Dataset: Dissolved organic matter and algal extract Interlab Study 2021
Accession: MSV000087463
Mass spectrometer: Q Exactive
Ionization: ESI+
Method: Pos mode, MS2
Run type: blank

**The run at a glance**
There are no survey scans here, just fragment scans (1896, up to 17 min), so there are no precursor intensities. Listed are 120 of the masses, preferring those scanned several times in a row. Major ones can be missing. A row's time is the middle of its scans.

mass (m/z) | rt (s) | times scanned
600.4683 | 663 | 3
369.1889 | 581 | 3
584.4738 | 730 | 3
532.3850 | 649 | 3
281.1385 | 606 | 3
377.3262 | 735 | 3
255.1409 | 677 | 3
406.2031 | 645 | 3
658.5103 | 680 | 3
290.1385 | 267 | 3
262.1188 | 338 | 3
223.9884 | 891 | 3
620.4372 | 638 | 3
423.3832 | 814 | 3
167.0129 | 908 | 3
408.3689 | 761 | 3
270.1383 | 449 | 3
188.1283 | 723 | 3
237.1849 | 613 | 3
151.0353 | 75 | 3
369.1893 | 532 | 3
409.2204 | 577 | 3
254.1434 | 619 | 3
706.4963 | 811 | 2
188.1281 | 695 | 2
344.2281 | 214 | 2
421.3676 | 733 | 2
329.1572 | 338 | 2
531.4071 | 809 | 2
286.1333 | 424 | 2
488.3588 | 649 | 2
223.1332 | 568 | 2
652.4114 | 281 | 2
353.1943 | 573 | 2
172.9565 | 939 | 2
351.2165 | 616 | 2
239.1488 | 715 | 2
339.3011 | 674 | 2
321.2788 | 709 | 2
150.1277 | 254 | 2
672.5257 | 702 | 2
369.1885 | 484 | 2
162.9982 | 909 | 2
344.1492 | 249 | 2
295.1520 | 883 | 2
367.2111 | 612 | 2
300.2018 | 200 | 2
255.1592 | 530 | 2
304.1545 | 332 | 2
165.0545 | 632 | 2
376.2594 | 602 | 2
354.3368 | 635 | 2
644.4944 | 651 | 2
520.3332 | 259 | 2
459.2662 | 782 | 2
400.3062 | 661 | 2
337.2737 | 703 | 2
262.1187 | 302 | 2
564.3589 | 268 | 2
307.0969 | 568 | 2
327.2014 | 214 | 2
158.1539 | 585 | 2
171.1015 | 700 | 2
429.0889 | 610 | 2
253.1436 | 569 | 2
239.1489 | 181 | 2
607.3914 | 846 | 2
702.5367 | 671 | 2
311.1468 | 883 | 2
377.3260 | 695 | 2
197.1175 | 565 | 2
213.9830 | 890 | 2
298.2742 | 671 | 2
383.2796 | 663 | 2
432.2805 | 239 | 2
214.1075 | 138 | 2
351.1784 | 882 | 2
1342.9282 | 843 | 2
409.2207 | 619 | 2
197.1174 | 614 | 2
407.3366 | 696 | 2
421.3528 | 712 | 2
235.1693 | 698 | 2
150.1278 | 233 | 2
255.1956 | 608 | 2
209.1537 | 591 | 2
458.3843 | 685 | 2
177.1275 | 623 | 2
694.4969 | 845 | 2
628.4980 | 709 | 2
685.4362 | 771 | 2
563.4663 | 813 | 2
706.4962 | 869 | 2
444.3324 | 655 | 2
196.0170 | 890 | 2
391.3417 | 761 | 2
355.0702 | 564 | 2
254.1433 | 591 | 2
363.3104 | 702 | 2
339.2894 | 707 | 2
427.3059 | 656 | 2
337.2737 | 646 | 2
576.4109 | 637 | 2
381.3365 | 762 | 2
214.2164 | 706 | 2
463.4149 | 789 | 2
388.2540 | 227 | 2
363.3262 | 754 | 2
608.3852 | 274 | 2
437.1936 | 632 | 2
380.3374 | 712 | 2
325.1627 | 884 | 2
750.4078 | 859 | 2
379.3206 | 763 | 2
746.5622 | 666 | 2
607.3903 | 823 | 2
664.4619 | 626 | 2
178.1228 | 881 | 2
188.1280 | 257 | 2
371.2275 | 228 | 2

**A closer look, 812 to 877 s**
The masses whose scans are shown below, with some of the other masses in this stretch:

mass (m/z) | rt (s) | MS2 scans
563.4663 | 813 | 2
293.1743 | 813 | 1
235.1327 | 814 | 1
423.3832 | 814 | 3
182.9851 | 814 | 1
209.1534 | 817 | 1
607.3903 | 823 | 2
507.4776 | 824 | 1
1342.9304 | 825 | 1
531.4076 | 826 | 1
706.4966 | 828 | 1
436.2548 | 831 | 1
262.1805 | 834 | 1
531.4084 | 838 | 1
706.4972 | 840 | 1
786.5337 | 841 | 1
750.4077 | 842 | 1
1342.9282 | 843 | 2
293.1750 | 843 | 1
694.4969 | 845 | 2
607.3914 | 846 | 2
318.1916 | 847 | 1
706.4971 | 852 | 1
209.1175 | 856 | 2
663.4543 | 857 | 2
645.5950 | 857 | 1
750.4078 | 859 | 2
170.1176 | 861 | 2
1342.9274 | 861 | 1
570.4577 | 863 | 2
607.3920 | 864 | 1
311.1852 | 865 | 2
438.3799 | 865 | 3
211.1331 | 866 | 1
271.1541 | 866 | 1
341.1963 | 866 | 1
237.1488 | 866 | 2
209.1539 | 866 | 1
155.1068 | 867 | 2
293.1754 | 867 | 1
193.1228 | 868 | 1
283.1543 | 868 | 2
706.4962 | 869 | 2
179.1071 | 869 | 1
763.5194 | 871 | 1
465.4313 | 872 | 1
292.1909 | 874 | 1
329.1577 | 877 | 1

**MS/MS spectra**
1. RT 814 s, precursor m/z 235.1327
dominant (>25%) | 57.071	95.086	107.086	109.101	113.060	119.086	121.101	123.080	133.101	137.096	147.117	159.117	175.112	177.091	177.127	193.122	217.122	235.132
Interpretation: Composition C14H19O3+; not identified further.
Assigned peaks: 235.132: C14H19O3+ (precursor); 217.122: C14H17O2+; 193.122: C12H17O2+; 177.127: C12H17O+; 177.091: C11H13O2+; 175.112: C12H15O+; 159.117: C12H15+; 147.117: C11H15+; 133.101: C10H13+; 119.086: C9H11+; 113.060: C6H9O2+; 109.101: C8H13+; 107.086: C8H11+; 95.086: C7H11+; 57.071: C4H9+

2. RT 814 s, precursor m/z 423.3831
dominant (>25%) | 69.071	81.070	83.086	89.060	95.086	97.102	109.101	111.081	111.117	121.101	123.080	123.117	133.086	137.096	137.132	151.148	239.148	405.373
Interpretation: Likely formula C27H50O3 ([M+H]+, ion C27H51O3+).
Assigned peaks: 405.373: C27H49O2+; 151.148: C11H19+; 137.132: C10H17+; 111.117: C8H15+; 111.081: C7H11O+; 109.101: C8H13+; 97.102: C7H13+; 95.086: C7H11+; 83.086: C6H11+; 81.070: C6H9+; 69.071: C5H9+

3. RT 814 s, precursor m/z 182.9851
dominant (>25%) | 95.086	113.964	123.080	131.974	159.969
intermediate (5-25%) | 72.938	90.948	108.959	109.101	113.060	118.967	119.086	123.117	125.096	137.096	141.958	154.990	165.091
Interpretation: Reads as inorganic or metal-containing ion.

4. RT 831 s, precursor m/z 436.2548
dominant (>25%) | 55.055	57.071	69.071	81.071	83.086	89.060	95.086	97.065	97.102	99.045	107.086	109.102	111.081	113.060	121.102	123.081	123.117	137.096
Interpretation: Likely formula C20H34O9 ([M+NH4]+, ion C20H38NO9+).
Assigned peaks: 113.060: C6H9O2+; 111.081: C7H11O+; 109.102: C8H13+; 107.086: C8H11+; 99.045: C5H7O2+; 97.102: C7H13+; 97.065: C6H9O+; 95.086: C7H11+; 89.060: C4H9O2+; 83.086: C6H11+; 81.071: C6H9+; 69.071: C5H9+; 57.071: C4H9+; 55.055: C4H7+

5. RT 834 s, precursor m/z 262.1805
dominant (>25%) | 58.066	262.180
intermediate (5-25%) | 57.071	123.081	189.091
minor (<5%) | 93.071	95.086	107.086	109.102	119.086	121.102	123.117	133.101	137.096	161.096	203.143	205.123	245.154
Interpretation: Likely formula C16H23NO2 ([M+H]+, ion C16H24NO2+).
Assigned peaks: 262.180: C16H24NO2+ (precursor); 245.154: C16H21O2+; 205.123: C13H17O2+; 203.143: C14H19O+; 189.091: C12H13O2+; 161.096: C11H13O+; 133.101: C10H13+; 119.086: C9H11+; 109.102: C8H13+; 107.086: C8H11+; 95.086: C7H11+; 93.071: C7H9+; 58.066: C3H8N+; 57.071: C4H9+

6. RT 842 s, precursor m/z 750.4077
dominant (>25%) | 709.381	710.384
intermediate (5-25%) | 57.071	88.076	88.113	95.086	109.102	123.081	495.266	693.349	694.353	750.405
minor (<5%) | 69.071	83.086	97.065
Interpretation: Fragments with one fitting formula: 88.113 C5H14N+, 88.076 C4H10NO+, 57.071 C4H9+. Formula candidates: C39H60NO13+, score 0.12. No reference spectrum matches.

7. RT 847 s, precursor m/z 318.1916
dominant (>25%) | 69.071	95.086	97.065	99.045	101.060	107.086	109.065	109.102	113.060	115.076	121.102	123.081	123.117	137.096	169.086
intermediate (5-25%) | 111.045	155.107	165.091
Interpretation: Likely formula C15H24O6 ([M+NH4]+, ion C15H28NO6+).
Assigned peaks: 169.086: C9H13O3+; 165.091: C10H13O2+; 155.107: C9H15O2+; 115.076: C6H11O2+; 113.060: C6H9O2+; 111.045: C6H7O2+; 109.102: C8H13+; 109.065: C7H9O+; 107.086: C8H11+; 101.060: C5H9O2+; 99.045: C5H7O2+; 97.065: C6H9O+; 95.086: C7H11+; 69.071: C5H9+

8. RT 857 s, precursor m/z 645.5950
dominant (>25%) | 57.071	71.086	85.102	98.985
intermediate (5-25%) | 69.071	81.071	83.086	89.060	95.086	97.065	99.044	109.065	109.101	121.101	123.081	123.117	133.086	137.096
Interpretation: Likely formula C39H81O4P ([M+H]+, ion C39H82O4P+).
Assigned peaks: 109.101: C8H13+; 109.065: C7H9O+; 98.985: H4O4P+; 97.065: C6H9O+; 95.086: C7H11+; 85.102: C6H13+; 83.086: C6H11+; 81.071: C6H9+; 71.086: C5H11+; 69.071: C5H9+; 57.071: C4H9+

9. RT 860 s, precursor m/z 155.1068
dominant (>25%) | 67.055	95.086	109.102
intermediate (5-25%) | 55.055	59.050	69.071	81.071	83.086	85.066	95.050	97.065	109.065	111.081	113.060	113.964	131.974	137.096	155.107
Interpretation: Likely formula C9H14O2 ([M+H]+, ion C9H15O2+).
Assigned peaks: 155.107: C9H15O2+ (precursor); 113.060: C6H9O2+; 111.081: C7H11O+; 109.102: C8H13+; 109.065: C7H9O+; 97.065: C6H9O+; 95.086: C7H11+; 95.050: C6H7O+; 85.066: C5H9O+; 83.086: C6H11+; 81.071: C6H9+; 69.071: C5H9+; 67.055: C5H7+; 59.050: C3H7O+; 55.055: C4H7+
Possible structures for C9H14O2 [M+H]+ (probability): 0.21 5-pent-1-enyloxolan-2-one, CCCC=CC1CCC(=O)O1; 0.79 none of these

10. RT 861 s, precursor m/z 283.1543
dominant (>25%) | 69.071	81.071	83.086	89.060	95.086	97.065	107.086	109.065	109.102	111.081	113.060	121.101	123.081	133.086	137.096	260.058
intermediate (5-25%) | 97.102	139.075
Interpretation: Likely formula C15H22O5 ([M+H]+, ion C15H23O5+).
Assigned peaks: 139.075: C8H11O2+; 133.086: C6H13O3+; 113.060: C6H9O2+; 111.081: C7H11O+; 109.102: C8H13+; 109.065: C7H9O+; 107.086: C8H11+; 97.102: C7H13+; 97.065: C6H9O+; 95.086: C7H11+; 89.060: C4H9O2+; 83.086: C6H11+; 81.071: C6H9+; 69.071: C5H9+

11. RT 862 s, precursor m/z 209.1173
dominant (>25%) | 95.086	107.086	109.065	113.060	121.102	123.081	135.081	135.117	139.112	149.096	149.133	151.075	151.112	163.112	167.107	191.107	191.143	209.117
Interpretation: Composition C12H17O3+; not identified further.
Assigned peaks: 209.117: C12H17O3+ (precursor); 191.107: C12H15O2+; 167.107: C10H15O2+; 163.112: C11H15O+; 151.112: C10H15O+; 151.075: C9H11O2+; 149.096: C10H13O+; 139.112: C9H15O+; 135.081: C9H11O+; 113.060: C6H9O2+; 109.065: C7H9O+; 107.086: C8H11+; 95.086: C7H11+

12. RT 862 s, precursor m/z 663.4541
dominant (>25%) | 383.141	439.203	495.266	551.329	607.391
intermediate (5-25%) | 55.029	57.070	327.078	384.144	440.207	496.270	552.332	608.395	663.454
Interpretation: Tris(2,4-di-tert-butylphenyl)phosphate, C42H63O4P, [M+H]+, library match (level 2). SMILES CC(C)(C)c1ccc(OP(=O)(Oc2ccc(C(C)(C)C)cc2C(C)(C)C)Oc2ccc(C(C)(C)C)cc2C(C)(C)C)c(C(C)(C)C)c1. Class: Organic phosphoric acids and derivatives.
Assigned peaks: 663.454: C42H64O4P+ (precursor); 607.391: C38H56O4P+; 551.329: C34H48O4P+; 495.266: C30H40O4P+; 439.203: C26H32O4P+; 383.141: C22H24O4P+; 327.078: C18H16O4P+

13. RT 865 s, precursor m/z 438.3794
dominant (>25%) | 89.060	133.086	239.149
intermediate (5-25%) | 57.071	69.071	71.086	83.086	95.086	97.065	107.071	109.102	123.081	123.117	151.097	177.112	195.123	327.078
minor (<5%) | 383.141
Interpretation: Likely formula C23H48O6 ([M+NH4]+, ion C23H52NO6+). Class: Organooxygen compounds.
Assigned peaks: 239.149: C10H23O6+; 195.123: C8H19O5+; 151.097: C6H15O4+; 109.102: C8H13+; 107.071: C4H11O3+; 97.065: C6H9O+; 95.086: C7H11+; 83.086: C6H11+; 71.086: C5H11+; 69.071: C5H9+; 57.071: C4H9+

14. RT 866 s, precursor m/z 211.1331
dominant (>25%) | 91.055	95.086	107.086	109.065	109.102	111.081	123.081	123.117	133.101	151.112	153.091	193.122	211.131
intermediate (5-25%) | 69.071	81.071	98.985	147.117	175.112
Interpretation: Composition C12H19O3+; not identified further.
Assigned peaks: 211.131: C12H19O3+ (precursor); 193.122: C12H17O2+; 175.112: C12H15O+; 153.091: C9H13O2+; 151.112: C10H15O+; 147.117: C11H15+; 133.101: C10H13+; 111.081: C7H11O+; 109.102: C8H13+; 109.065: C7H9O+; 107.086: C8H11+; 95.086: C7H11+; 91.055: C7H7+; 81.071: C6H9+; 69.071: C5H9+

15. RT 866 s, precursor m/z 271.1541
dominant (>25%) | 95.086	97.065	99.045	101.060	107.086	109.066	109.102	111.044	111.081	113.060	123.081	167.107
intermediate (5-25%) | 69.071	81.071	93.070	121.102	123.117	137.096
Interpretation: Likely formula C14H22O5 ([M+H]+, ion C14H23O5+).
Assigned peaks: 167.107: C10H15O2+; 113.060: C6H9O2+; 111.081: C7H11O+; 111.044: C6H7O2+; 109.102: C8H13+; 109.066: C7H9O+; 107.086: C8H11+; 101.060: C5H9O2+; 99.045: C5H7O2+; 97.065: C6H9O+; 95.086: C7H11+; 93.070: C7H9+; 81.071: C6H9+; 69.071: C5H9+

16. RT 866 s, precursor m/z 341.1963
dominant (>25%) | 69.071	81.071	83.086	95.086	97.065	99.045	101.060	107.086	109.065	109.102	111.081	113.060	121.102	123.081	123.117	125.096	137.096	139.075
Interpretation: Ion formula probably C18H29O6+.
Assigned peaks: 139.075: C8H11O2+; 113.060: C6H9O2+; 111.081: C7H11O+; 109.102: C8H13+; 109.065: C7H9O+; 107.086: C8H11+; 101.060: C5H9O2+; 99.045: C5H7O2+; 97.065: C6H9O+; 95.086: C7H11+; 83.086: C6H11+; 81.071: C6H9+; 69.071: C5H9+

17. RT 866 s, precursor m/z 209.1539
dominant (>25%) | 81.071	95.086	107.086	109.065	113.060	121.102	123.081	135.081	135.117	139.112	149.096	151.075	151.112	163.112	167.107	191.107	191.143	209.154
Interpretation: Composition C13H21O2+; not identified further.
Assigned peaks: 209.154: C13H21O2+ (precursor); 191.143: C13H19O+; 167.107: C10H15O2+; 163.112: C11H15O+; 151.112: C10H15O+; 151.075: C9H11O2+; 149.096: C10H13O+; 139.112: C9H15O+; 135.081: C9H11O+; 113.060: C6H9O2+; 109.065: C7H9O+; 107.086: C8H11+; 95.086: C7H11+; 81.071: C6H9+

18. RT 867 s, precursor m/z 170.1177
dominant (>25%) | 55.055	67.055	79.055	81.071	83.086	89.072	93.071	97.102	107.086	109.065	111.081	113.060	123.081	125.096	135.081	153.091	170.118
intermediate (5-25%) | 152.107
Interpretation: Composition C9H16NO2+; not identified further.
Assigned peaks: 170.118: C9H16NO2+ (precursor); 153.091: C9H13O2+; 152.107: C9H14NO+; 135.081: C9H11O+; 113.060: C6H9O2+; 111.081: C7H11O+; 109.065: C7H9O+; 107.086: C8H11+; 97.102: C7H13+; 93.071: C7H9+; 83.086: C6H11+; 81.071: C6H9+; 79.055: C6H7+; 67.055: C5H7+; 55.055: C4H7+

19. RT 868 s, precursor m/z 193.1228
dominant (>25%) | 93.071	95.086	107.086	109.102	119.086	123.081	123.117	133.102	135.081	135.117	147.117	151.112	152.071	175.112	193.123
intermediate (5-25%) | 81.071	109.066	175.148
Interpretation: Composition C12H17O2+; not identified further.
Assigned peaks: 193.123: C12H17O2+ (precursor); 175.112: C12H15O+; 151.112: C10H15O+; 147.117: C11H15+; 135.081: C9H11O+; 133.102: C10H13+; 119.086: C9H11+; 109.102: C8H13+; 109.066: C7H9O+; 107.086: C8H11+; 95.086: C7H11+; 93.071: C7H9+; 81.071: C6H9+

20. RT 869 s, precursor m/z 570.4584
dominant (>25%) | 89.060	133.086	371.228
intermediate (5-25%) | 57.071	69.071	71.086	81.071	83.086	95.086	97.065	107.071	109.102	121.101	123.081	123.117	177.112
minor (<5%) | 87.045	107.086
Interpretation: Likely formula C29H60O9 ([M+NH4]+, ion C29H64NO9+). Class: Organooxygen compounds.
Assigned peaks: 371.228: C16H35O9+; 177.112: C8H17O4+; 133.086: C6H13O3+; 109.102: C8H13+; 107.086: C8H11+; 107.071: C4H11O3+; 97.065: C6H9O+; 95.086: C7H11+; 89.060: C4H9O2+; 87.045: C4H7O2+; 83.086: C6H11+; 81.071: C6H9+; 71.086: C5H11+; 69.071: C5H9+; 57.071: C4H9+
Possible structures for C29H60O9 [M+NH4]+ (probability): 0.26 CCCCCCCCCCCC(C)OCCOCCOCCOCCOCCOCCOCCOCCO; 0.14 CCCCCCCCCCCCCOCCOCCOCCOCCOCCOCCOCCOCCO; 0.04 CCCCCCCCCCC(CC)OCCOCCOCCOCCOCCOCCOCCOCCO (in silico); 0.03 CCCCCCC(CCCCCC)OCCOCCOCCOCCOCCOCCOCCOCCO (in silico); 0.53 none of these

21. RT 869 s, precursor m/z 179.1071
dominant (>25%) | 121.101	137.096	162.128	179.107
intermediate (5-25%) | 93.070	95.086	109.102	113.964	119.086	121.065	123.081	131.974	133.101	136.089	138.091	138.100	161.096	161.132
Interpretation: Likely formula C11H14O2 ([M+H]+, ion C11H15O2+).
Assigned peaks: 179.107: C11H15O2+ (precursor); 161.096: C11H13O+; 133.101: C10H13+; 121.065: C8H9O+; 119.086: C9H11+; 109.102: C8H13+; 95.086: C7H11+; 93.070: C7H9+

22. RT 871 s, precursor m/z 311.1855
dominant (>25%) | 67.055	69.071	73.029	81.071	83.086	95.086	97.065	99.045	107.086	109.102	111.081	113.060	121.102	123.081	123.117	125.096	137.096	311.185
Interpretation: Composition C17H27O5+; not identified further. This ion alone may not settle the call.
Assigned peaks: 311.185: C17H27O5+ (precursor); 113.060: C6H9O2+; 111.081: C7H11O+; 109.102: C8H13+; 107.086: C8H11+; 99.045: C5H7O2+; 97.065: C6H9O+; 95.086: C7H11+; 83.086: C6H11+; 81.071: C6H9+; 73.029: C3H5O2+; 69.071: C5H9+; 67.055: C5H7+

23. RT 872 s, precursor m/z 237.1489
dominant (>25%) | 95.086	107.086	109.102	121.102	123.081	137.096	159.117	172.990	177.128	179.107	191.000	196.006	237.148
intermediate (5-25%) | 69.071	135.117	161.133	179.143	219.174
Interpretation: Likely formula C14H20O3 ([M+H]+, ion C14H21O3+).
Assigned peaks: 237.148: C14H21O3+ (precursor); 179.143: C12H19O+; 179.107: C11H15O2+; 177.128: C12H17O+; 161.133: C12H17+; 159.117: C12H15+; 109.102: C8H13+; 107.086: C8H11+; 95.086: C7H11+; 69.071: C5H9+

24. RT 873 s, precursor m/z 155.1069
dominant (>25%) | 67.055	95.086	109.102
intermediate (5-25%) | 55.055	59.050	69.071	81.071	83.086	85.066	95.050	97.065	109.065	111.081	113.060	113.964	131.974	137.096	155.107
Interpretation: Likely formula C9H14O2 ([M+H]+, ion C9H15O2+).
Assigned peaks: 155.107: C9H15O2+ (precursor); 113.060: C6H9O2+; 111.081: C7H11O+; 109.102: C8H13+; 109.065: C7H9O+; 97.065: C6H9O+; 95.086: C7H11+; 95.050: C6H7O+; 85.066: C5H9O+; 83.086: C6H11+; 81.071: C6H9+; 69.071: C5H9+; 67.055: C5H7+; 59.050: C3H7O+; 55.055: C4H7+
Possible structures for C9H14O2 [M+H]+ (probability): 0.10 5-pent-1-enyloxolan-2-one, CCCC=CC1CCC(=O)O1; 0.90 none of these

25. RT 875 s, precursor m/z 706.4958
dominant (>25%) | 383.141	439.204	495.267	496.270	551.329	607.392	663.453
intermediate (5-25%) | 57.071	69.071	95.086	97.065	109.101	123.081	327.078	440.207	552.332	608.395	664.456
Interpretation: Fragments with one fitting formula: 69.071 C5H9+, 57.071 C4H9+. Formula: undetermined. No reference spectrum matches.

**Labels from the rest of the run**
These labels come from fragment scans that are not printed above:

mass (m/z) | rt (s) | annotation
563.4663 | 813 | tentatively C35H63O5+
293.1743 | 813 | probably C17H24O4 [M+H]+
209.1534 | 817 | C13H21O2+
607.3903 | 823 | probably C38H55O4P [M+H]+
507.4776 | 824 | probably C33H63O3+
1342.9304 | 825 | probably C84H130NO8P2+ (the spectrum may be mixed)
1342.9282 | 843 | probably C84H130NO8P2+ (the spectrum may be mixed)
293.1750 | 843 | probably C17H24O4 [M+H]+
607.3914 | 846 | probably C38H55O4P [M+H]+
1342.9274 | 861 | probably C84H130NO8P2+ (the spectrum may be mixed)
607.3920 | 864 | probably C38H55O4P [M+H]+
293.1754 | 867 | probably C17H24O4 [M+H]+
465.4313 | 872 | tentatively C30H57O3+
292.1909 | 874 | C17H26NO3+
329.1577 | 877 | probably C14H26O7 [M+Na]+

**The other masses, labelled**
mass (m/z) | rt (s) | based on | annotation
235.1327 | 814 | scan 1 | C14H19O3+
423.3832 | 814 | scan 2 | probably C27H50O3 [M+H]+
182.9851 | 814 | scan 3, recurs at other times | probably an inorganic or metal-containing ion (perhaps background, or a peak's tail)
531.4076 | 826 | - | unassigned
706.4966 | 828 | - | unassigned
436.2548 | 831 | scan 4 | probably C20H34O9 [M+NH4]+
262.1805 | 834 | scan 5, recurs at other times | probably C16H23NO2 [M+H]+ (perhaps background, or a peak's tail)
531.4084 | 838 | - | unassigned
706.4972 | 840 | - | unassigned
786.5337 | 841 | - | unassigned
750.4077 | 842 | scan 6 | unassigned
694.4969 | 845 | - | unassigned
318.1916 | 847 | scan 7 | probably C15H24O6 [M+NH4]+
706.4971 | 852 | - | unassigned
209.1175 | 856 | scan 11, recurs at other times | C12H17O3+ (perhaps background, or a peak's tail)
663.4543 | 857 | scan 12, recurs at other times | putatively Tris(2,4-di-tert-butylphenyl)phosphate, C42H63O4P [M+H]+, usually a lab contaminant (perhaps background, or a peak's tail)
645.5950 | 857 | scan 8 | probably C39H81O4P [M+H]+
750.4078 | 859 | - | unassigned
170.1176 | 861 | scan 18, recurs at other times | C9H16NO2+ (perhaps background, or a peak's tail)
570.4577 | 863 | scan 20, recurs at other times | probably C29H60O9 [M+NH4]+ (perhaps background, or a peak's tail)
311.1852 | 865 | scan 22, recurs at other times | probably C17H27O5+ (perhaps background, or a peak's tail)
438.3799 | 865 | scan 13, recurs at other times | probably C23H48O6 [M+NH4]+ (perhaps background, or a peak's tail)
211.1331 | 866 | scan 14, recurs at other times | C12H19O3+ (perhaps background, or a peak's tail)
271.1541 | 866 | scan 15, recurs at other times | probably C14H22O5 [M+H]+ (perhaps background, or a peak's tail)
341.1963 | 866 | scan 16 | tentatively C18H29O6+
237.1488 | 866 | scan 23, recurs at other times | probably C14H20O3 [M+H]+ (perhaps background, or a peak's tail)
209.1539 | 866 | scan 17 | C13H21O2+
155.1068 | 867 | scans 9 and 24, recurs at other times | probably C9H14O2 [M+H]+ (perhaps background, or a peak's tail)
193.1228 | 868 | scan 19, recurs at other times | C12H17O2+ (perhaps background, or a peak's tail)
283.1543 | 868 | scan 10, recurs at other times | probably C15H22O5 [M+H]+ (perhaps background, or a peak's tail)
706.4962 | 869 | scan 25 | unassigned
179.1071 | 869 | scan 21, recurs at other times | probably C11H14O2 [M+H]+ (perhaps background, or a peak's tail)
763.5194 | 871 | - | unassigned